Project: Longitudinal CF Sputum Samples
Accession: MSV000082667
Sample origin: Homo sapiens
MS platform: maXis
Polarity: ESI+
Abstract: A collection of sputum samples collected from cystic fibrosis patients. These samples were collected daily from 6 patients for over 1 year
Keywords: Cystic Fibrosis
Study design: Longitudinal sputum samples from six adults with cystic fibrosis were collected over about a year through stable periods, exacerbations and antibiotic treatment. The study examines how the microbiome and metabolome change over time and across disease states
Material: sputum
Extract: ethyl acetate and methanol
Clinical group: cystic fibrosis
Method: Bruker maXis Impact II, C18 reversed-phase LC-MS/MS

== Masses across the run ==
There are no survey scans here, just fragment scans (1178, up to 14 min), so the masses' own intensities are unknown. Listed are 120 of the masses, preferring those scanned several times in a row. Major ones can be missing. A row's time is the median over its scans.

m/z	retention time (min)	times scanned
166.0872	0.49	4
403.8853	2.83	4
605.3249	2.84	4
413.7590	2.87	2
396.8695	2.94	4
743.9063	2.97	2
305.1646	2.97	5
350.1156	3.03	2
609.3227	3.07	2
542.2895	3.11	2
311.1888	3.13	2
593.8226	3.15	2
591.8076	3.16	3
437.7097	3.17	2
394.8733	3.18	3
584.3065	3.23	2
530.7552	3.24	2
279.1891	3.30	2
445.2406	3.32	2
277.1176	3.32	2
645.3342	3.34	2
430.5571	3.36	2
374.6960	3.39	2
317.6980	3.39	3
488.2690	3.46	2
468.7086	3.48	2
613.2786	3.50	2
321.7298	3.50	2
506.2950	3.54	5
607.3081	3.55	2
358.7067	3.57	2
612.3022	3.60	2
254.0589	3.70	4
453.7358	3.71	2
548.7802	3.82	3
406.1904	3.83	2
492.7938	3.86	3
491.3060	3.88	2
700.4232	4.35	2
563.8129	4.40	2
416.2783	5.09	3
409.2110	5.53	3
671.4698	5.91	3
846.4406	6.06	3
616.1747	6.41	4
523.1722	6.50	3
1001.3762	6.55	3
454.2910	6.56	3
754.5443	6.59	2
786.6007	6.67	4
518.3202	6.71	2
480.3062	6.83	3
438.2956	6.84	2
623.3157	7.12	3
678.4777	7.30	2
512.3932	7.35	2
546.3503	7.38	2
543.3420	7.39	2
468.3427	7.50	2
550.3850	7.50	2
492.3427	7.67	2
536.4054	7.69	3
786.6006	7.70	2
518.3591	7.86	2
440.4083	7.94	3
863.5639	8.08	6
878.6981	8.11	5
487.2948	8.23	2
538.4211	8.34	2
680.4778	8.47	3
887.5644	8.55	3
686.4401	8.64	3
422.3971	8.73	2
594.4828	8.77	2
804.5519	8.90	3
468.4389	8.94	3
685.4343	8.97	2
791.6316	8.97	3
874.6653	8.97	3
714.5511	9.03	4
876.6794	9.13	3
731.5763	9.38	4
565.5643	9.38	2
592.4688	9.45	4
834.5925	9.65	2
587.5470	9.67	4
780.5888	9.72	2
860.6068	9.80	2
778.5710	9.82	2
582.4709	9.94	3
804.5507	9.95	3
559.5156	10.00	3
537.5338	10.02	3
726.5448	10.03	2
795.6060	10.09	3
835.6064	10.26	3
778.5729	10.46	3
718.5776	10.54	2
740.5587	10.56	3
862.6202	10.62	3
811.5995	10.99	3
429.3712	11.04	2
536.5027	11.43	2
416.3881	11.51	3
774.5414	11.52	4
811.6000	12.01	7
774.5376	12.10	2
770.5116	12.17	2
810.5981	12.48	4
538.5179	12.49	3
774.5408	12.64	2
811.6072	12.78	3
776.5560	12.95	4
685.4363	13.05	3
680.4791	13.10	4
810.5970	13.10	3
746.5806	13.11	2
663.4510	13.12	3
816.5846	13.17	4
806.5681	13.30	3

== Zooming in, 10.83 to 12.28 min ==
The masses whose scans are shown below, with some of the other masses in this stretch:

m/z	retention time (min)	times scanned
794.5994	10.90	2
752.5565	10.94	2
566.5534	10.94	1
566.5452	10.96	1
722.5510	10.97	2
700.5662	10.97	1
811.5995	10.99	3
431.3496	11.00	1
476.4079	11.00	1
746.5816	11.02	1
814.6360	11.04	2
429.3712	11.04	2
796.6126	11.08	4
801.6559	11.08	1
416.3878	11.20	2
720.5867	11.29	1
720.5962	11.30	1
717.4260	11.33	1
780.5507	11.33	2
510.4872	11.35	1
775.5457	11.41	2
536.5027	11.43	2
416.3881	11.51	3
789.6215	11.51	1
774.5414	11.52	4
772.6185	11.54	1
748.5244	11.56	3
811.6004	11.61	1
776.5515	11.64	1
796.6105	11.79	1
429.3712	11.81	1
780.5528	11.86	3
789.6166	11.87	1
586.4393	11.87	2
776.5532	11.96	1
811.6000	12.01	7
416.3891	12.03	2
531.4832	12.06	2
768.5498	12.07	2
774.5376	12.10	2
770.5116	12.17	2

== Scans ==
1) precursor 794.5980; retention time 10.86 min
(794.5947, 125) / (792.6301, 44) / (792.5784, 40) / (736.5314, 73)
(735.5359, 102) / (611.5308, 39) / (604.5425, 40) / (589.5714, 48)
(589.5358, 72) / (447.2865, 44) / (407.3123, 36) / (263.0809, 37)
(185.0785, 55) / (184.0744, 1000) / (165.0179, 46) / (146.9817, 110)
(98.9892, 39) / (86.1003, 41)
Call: A weak lead: PC O-38:5, C46H84NO7P, [M+H]+. A better scan would help confirm this.
Peak assignments: 736.5314 C42H75NO7P+ loss of C4H10 | 735.5359 C43H76O7P+ loss of C3H9N | 447.2865 C23H44O6P+ | 184.0744 C5H15NO4P+ | 165.0179 C8H5O4+

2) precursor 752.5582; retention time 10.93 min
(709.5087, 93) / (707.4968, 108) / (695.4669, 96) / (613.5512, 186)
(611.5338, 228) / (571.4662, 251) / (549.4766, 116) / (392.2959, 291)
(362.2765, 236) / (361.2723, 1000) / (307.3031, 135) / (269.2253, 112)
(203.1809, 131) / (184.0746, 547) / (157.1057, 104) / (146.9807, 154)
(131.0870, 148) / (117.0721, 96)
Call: The ion is C43H79NO7P+.
Peak assignments: 392.2959 C27H38NO+ | 361.2723 C23H37O3+ | 269.2253 C20H29+

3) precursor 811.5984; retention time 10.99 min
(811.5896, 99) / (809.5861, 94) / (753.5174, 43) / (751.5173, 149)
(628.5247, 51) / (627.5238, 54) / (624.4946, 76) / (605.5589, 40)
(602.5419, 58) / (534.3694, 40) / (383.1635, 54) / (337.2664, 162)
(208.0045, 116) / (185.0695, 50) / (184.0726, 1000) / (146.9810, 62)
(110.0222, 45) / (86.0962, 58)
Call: Probably PC 38:4, C46H84NO8P, as [M+H]+. What was isolated is the M+1 isotope of that ion.

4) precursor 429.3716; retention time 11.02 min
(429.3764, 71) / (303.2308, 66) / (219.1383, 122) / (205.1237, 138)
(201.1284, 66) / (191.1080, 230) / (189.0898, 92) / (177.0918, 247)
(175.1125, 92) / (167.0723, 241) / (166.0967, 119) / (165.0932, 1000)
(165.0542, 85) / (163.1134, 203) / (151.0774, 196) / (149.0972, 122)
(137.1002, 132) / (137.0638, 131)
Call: The ion is C29H49O2+. A better scan would help confirm this. Much of the strong signal is not assigned to this ion.

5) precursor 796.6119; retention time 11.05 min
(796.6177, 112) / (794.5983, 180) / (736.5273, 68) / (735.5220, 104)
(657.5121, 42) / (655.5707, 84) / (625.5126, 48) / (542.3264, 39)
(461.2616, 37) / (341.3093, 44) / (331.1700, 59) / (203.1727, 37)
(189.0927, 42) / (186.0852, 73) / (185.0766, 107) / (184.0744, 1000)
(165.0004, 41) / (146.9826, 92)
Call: Best ion formula, uncertain: C46H85NO7P+. What was isolated is the M+2 isotope of that ion.

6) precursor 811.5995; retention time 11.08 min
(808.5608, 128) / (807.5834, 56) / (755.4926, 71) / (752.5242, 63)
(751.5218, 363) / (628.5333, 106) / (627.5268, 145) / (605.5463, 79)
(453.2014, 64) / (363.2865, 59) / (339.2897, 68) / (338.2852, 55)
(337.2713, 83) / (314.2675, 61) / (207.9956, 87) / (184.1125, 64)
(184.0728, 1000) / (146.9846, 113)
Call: A weak lead: PC 38:4, C46H84NO8P, [M+H]+. What was isolated is the M+1 isotope of that ion.

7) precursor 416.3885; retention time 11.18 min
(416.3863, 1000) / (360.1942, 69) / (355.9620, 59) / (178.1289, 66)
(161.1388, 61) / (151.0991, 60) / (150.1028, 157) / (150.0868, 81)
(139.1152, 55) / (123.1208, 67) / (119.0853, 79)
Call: Best ion formula, uncertain: C28H50NO+. A better scan would help confirm this.

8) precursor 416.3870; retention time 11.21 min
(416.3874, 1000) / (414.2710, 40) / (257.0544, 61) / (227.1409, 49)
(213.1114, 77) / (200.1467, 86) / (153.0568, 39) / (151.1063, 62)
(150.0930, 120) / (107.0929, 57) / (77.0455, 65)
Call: Best ion formula, uncertain: C28H50NO+. A better scan would help confirm this.

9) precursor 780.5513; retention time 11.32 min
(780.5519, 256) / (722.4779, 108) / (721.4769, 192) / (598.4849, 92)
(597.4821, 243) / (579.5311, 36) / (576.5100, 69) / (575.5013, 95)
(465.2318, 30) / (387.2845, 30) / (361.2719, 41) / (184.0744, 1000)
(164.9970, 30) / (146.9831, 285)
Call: Best ion formula, uncertain: C42H80NNaO8P+. Likely class: Glycerophospholipids.
Peak assignments: 780.5519 precursor | 721.4769 C39H71NaO8P+ loss of C3H9N

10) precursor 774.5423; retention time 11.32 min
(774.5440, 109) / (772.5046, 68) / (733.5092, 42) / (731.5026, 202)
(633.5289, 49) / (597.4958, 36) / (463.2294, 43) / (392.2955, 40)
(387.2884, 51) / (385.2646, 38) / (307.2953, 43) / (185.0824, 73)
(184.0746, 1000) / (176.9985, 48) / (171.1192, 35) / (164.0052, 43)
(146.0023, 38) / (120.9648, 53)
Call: The ion is C45H77NO7P+. A better scan would help confirm this.

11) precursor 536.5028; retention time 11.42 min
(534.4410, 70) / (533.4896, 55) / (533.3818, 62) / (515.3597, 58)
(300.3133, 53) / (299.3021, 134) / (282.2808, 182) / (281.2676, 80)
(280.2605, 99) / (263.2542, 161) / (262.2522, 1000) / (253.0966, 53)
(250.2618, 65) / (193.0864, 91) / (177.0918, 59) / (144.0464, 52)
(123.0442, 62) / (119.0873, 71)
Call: C34H66NO3+; most likely C34H65NO3 as [M+H]+. No structure assigned.
Peak assignments: 282.2808 C18H36NO+ | 262.2522 C18H32N+ | 177.0918 C11H13O2+ | 123.0442 C7H7O2+

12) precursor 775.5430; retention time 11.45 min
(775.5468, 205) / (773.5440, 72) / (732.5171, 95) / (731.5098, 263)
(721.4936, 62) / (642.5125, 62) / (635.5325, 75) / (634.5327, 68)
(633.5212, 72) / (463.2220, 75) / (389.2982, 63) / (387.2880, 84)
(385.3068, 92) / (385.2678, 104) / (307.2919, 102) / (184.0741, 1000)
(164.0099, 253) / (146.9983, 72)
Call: Best ion formula, uncertain: C45H77NO7P+. What was isolated is the M+1 isotope of that ion.

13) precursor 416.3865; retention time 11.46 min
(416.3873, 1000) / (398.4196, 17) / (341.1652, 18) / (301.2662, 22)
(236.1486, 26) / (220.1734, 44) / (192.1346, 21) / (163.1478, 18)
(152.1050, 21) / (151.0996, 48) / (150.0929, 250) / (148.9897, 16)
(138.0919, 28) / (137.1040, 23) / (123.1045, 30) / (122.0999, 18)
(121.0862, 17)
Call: Best ion formula, uncertain: C28H50NO+. A better scan would help confirm this.

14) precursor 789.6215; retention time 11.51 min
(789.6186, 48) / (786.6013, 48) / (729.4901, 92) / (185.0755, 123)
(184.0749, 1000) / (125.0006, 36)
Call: A weak lead: PC 36:1, C44H86NO8P, [M+H]+. What was isolated is the M+1 isotope of that ion.

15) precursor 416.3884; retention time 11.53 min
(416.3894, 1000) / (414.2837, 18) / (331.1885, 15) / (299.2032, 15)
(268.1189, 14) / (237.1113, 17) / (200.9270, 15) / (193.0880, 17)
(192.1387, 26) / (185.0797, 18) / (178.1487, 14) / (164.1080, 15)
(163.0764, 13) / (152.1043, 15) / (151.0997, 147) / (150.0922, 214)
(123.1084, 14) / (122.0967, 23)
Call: Best ion formula, uncertain: C28H50NO+. A better scan would help confirm this.
Ranked candidates for C28H49NO [M+H]+: CC(C)CCCC(C)C1CCC2C3C(C)CC4N(C)C(=O)CCC4(C)C3CCC12C 0.21 | CCC1CC2NC(=O)CCC2(C)C2CCC3(C)C(C(C)CCCC(C)C)CCC3C12 0.04 | Cc1cc2c(c(C)c1O)CCC(C)(CCCC(C)CCCC(C)CCCC(C)C)N2 0.03 | not listed 0.72
Peak assignments: 416.3894 precursor | 192.1387 C12H18NO+ | 164.1080 C10H14NO+ | 151.0997 C9H13NO+• | 150.0922 C9H12NO+ | 122.0967 C8H12N+

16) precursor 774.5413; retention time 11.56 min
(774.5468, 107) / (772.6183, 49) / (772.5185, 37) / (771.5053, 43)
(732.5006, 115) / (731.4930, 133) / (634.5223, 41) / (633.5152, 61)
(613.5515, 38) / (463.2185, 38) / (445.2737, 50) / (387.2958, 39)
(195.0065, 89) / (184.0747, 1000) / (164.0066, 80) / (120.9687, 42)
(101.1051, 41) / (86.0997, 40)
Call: Best ion formula, uncertain: C45H77NO7P+.

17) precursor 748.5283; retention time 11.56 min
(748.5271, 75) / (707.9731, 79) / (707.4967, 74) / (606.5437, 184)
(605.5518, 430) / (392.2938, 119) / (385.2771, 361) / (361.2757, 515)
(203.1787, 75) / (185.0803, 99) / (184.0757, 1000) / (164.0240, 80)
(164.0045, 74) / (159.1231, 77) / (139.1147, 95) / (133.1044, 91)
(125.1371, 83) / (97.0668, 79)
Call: Best ion formula, uncertain: C43H75NO7P+. A better scan would help confirm this.
Peak assignments: 748.5271 precursor | 606.5437 C38H72NO4+ | 605.5518 C39H73O4+ | 385.2771 C28H35N+• | 361.2757 C23H37O3+ | 203.1787 C15H23+ | 184.0757 C12H10NO+

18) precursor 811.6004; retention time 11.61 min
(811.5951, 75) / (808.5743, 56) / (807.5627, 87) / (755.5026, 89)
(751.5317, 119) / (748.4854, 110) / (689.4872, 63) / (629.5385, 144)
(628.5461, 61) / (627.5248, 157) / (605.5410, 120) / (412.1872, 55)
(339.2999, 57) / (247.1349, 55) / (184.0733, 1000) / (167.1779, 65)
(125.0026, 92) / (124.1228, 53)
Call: A weak lead: PC 38:4, C46H84NO8P, [M+H]+. What was isolated is the M+1 isotope of that ion.

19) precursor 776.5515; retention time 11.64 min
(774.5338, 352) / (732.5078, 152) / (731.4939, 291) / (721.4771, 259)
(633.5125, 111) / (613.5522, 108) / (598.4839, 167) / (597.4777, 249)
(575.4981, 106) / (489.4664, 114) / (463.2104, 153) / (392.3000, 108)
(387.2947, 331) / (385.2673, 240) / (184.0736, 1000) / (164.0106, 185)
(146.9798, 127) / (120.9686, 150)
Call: Best ion formula, uncertain: C45H79NO7P+.
Peak assignments: 732.5078 C43H73O7P+• | 613.5522 C41H73O3+ | 489.4664 C33H61O2+ | 463.2104 C24H34NO6P+• | 184.0736 C5H15NO4P+ | 164.0106 C4H7NO4P+ | 120.9686 C2H2O4P+

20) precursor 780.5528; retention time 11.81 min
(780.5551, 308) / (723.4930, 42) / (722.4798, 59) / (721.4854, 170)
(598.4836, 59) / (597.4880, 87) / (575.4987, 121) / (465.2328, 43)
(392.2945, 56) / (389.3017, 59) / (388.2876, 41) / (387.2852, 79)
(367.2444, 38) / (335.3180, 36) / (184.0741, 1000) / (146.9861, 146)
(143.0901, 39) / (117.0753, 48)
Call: Best ion formula, uncertain: C42H80NNaO8P+. Likely class: Glycerophospholipids.
Peak assignments: 780.5551 precursor | 723.4930 C39H73NaO8P+ loss of C3H7N | 389.3017 C23H42NaO3+ | 387.2852 C23H40NaO3+

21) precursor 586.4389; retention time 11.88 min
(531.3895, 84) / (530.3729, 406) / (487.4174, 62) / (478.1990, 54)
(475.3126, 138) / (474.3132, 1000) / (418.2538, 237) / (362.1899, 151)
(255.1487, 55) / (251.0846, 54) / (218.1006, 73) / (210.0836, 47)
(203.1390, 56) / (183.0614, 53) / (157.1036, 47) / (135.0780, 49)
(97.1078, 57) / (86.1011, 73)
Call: Best ion formula, uncertain: C36H61NO3P+. A better scan would help confirm this.
Peak assignments: 474.3132 C28H45NO3P+ | 362.1899 C20H29NO3P+

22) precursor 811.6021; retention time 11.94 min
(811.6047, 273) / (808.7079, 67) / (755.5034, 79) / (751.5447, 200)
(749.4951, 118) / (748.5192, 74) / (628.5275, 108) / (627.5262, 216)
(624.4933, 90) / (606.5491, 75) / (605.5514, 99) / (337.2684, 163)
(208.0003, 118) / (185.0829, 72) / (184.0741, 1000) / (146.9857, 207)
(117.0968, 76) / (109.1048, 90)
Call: A weak lead: PC 38:4, C46H84NO8P, [M+H]+. What was isolated is the M+1 isotope of that ion.

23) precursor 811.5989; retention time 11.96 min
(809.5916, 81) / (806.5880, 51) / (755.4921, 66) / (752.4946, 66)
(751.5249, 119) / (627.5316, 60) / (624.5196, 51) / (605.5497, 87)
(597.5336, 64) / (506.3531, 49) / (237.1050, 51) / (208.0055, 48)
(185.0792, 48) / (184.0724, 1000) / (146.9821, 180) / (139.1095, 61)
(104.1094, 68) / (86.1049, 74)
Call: A weak lead: PC 38:4, C46H84NO8P, [M+H]+. What was isolated is the M+1 isotope of that ion.

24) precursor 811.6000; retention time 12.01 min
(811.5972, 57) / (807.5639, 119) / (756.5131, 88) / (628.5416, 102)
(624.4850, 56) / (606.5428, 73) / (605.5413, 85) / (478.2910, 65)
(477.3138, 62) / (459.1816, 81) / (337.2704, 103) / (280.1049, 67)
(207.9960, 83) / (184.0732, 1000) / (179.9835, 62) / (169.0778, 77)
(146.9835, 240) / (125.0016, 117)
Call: A weak lead: PC 38:4, C46H84NO8P, [M+H]+. What was isolated is the M+1 isotope of that ion.

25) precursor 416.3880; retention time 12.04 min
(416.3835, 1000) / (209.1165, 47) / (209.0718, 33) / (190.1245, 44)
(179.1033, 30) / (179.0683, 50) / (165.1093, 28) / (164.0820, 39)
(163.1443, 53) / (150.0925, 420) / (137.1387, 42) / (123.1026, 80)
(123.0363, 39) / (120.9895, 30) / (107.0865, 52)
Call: Fragments with one fitting formula: 163.1443 C7H19N2O2+, 107.0865 C8H11+.

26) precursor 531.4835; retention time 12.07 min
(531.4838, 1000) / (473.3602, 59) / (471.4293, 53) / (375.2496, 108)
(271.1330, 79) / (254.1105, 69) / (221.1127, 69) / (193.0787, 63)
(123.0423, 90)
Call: Best ion formula, uncertain: C32H64N2NaO2+. Another ion of the same compound would help confirm this.

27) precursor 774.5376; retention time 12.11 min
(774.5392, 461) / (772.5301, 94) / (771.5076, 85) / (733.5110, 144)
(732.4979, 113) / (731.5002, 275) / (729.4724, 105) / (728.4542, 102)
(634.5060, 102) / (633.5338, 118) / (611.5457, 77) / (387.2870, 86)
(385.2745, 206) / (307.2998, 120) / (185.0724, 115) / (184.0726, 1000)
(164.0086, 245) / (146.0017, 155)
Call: Best ion formula, uncertain: C45H77NO7P+. A better scan would help confirm this.
Peak assignments: 774.5392 precursor | 732.4979 C42H71NO7P+ loss of C3H6 | 731.5002 C43H72O7P+ loss of C2H5N | 385.2745 C25H37O3+ | 307.2998 C21H39O+ | 184.0726 C5H15NO4P+

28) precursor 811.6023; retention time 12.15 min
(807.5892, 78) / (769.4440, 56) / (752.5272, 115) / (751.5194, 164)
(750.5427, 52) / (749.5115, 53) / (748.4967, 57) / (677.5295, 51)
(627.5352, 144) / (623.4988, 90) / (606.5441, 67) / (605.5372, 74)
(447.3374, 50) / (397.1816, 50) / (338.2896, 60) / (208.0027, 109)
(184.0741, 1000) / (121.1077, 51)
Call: A weak lead: PC 38:4, C46H84NO8P, [M+H]+. What was isolated is the M+1 isotope of that ion.

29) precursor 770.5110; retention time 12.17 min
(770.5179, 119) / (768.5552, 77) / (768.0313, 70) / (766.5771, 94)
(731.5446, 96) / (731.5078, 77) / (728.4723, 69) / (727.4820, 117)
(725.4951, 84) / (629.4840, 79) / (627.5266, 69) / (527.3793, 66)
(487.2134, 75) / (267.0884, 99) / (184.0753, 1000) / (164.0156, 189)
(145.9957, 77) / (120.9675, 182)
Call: Best ion formula, uncertain: C43H74NNaO7P+. Another ion of the same compound would help confirm this.
Peak assignments: 770.5179 precursor | 184.0753 C12H10NO+

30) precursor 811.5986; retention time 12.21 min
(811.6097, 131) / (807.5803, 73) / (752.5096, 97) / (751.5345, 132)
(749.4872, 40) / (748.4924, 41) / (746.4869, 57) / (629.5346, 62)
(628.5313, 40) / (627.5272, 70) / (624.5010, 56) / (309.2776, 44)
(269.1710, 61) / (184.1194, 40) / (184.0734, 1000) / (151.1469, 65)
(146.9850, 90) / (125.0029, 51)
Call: A weak lead: PC 38:4, C46H84NO8P, [M+H]+. What was isolated is the M+1 isotope of that ion.

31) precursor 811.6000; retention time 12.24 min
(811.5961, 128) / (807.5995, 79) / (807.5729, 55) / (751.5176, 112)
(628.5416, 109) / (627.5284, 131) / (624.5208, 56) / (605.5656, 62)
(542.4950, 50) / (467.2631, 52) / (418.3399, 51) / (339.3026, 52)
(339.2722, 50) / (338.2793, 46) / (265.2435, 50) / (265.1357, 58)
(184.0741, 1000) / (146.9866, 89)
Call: A weak lead: PC 38:4, C46H84NO8P, [M+H]+. What was isolated is the M+1 isotope of that ion.

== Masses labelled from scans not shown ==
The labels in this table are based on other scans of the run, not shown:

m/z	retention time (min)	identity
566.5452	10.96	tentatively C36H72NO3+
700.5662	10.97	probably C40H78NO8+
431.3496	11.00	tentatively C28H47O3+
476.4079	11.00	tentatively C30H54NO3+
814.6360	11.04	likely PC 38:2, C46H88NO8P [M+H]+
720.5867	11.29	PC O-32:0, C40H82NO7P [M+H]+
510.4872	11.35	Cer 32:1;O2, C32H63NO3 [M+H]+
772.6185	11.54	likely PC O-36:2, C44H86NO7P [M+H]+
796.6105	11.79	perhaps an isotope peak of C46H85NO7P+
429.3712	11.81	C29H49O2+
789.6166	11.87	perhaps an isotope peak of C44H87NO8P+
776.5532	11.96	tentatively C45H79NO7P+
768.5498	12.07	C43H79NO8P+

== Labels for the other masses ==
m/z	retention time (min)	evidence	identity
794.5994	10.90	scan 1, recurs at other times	tentatively PC O-38:5, C46H84NO7P [M+H]+ (perhaps background, or a peak's tail)
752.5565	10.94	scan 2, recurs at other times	C43H79NO7P+ (perhaps background, or a peak's tail)
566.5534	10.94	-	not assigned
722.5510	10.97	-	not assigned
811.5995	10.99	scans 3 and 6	perhaps an isotope peak of C46H85NO8P+
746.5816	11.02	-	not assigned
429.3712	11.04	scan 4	probably C29H49O2+ (the spectrum may be mixed)
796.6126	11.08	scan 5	perhaps an isotope peak of C46H85NO7P+
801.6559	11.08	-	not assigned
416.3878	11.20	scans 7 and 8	tentatively C28H50NO+
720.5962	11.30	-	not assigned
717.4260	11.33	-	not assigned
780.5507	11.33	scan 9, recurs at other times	tentatively C42H80NNaO8P+ (perhaps background, or a peak's tail)
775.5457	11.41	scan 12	perhaps an isotope peak of C45H77NO7P+
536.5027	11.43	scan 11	probably C34H65NO3 [M+H]+
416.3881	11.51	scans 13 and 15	tentatively C28H50NO+
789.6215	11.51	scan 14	perhaps an isotope peak of C44H87NO8P+
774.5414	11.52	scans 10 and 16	probably C45H77NO7P+
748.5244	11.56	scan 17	tentatively C43H75NO7P+
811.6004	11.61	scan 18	perhaps an isotope peak of C46H85NO8P+
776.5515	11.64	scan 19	tentatively C45H79NO7P+
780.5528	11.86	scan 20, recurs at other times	tentatively C42H80NNaO8P+ (perhaps background, or a peak's tail)
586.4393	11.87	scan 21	tentatively C36H61NO3P+
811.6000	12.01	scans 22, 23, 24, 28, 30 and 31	perhaps an isotope peak of C46H85NO8P+
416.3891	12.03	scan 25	not assigned
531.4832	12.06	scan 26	tentatively C32H64N2NaO2+
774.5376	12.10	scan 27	tentatively C45H77NO7P+
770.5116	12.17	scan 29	tentatively C43H74NNaO7P+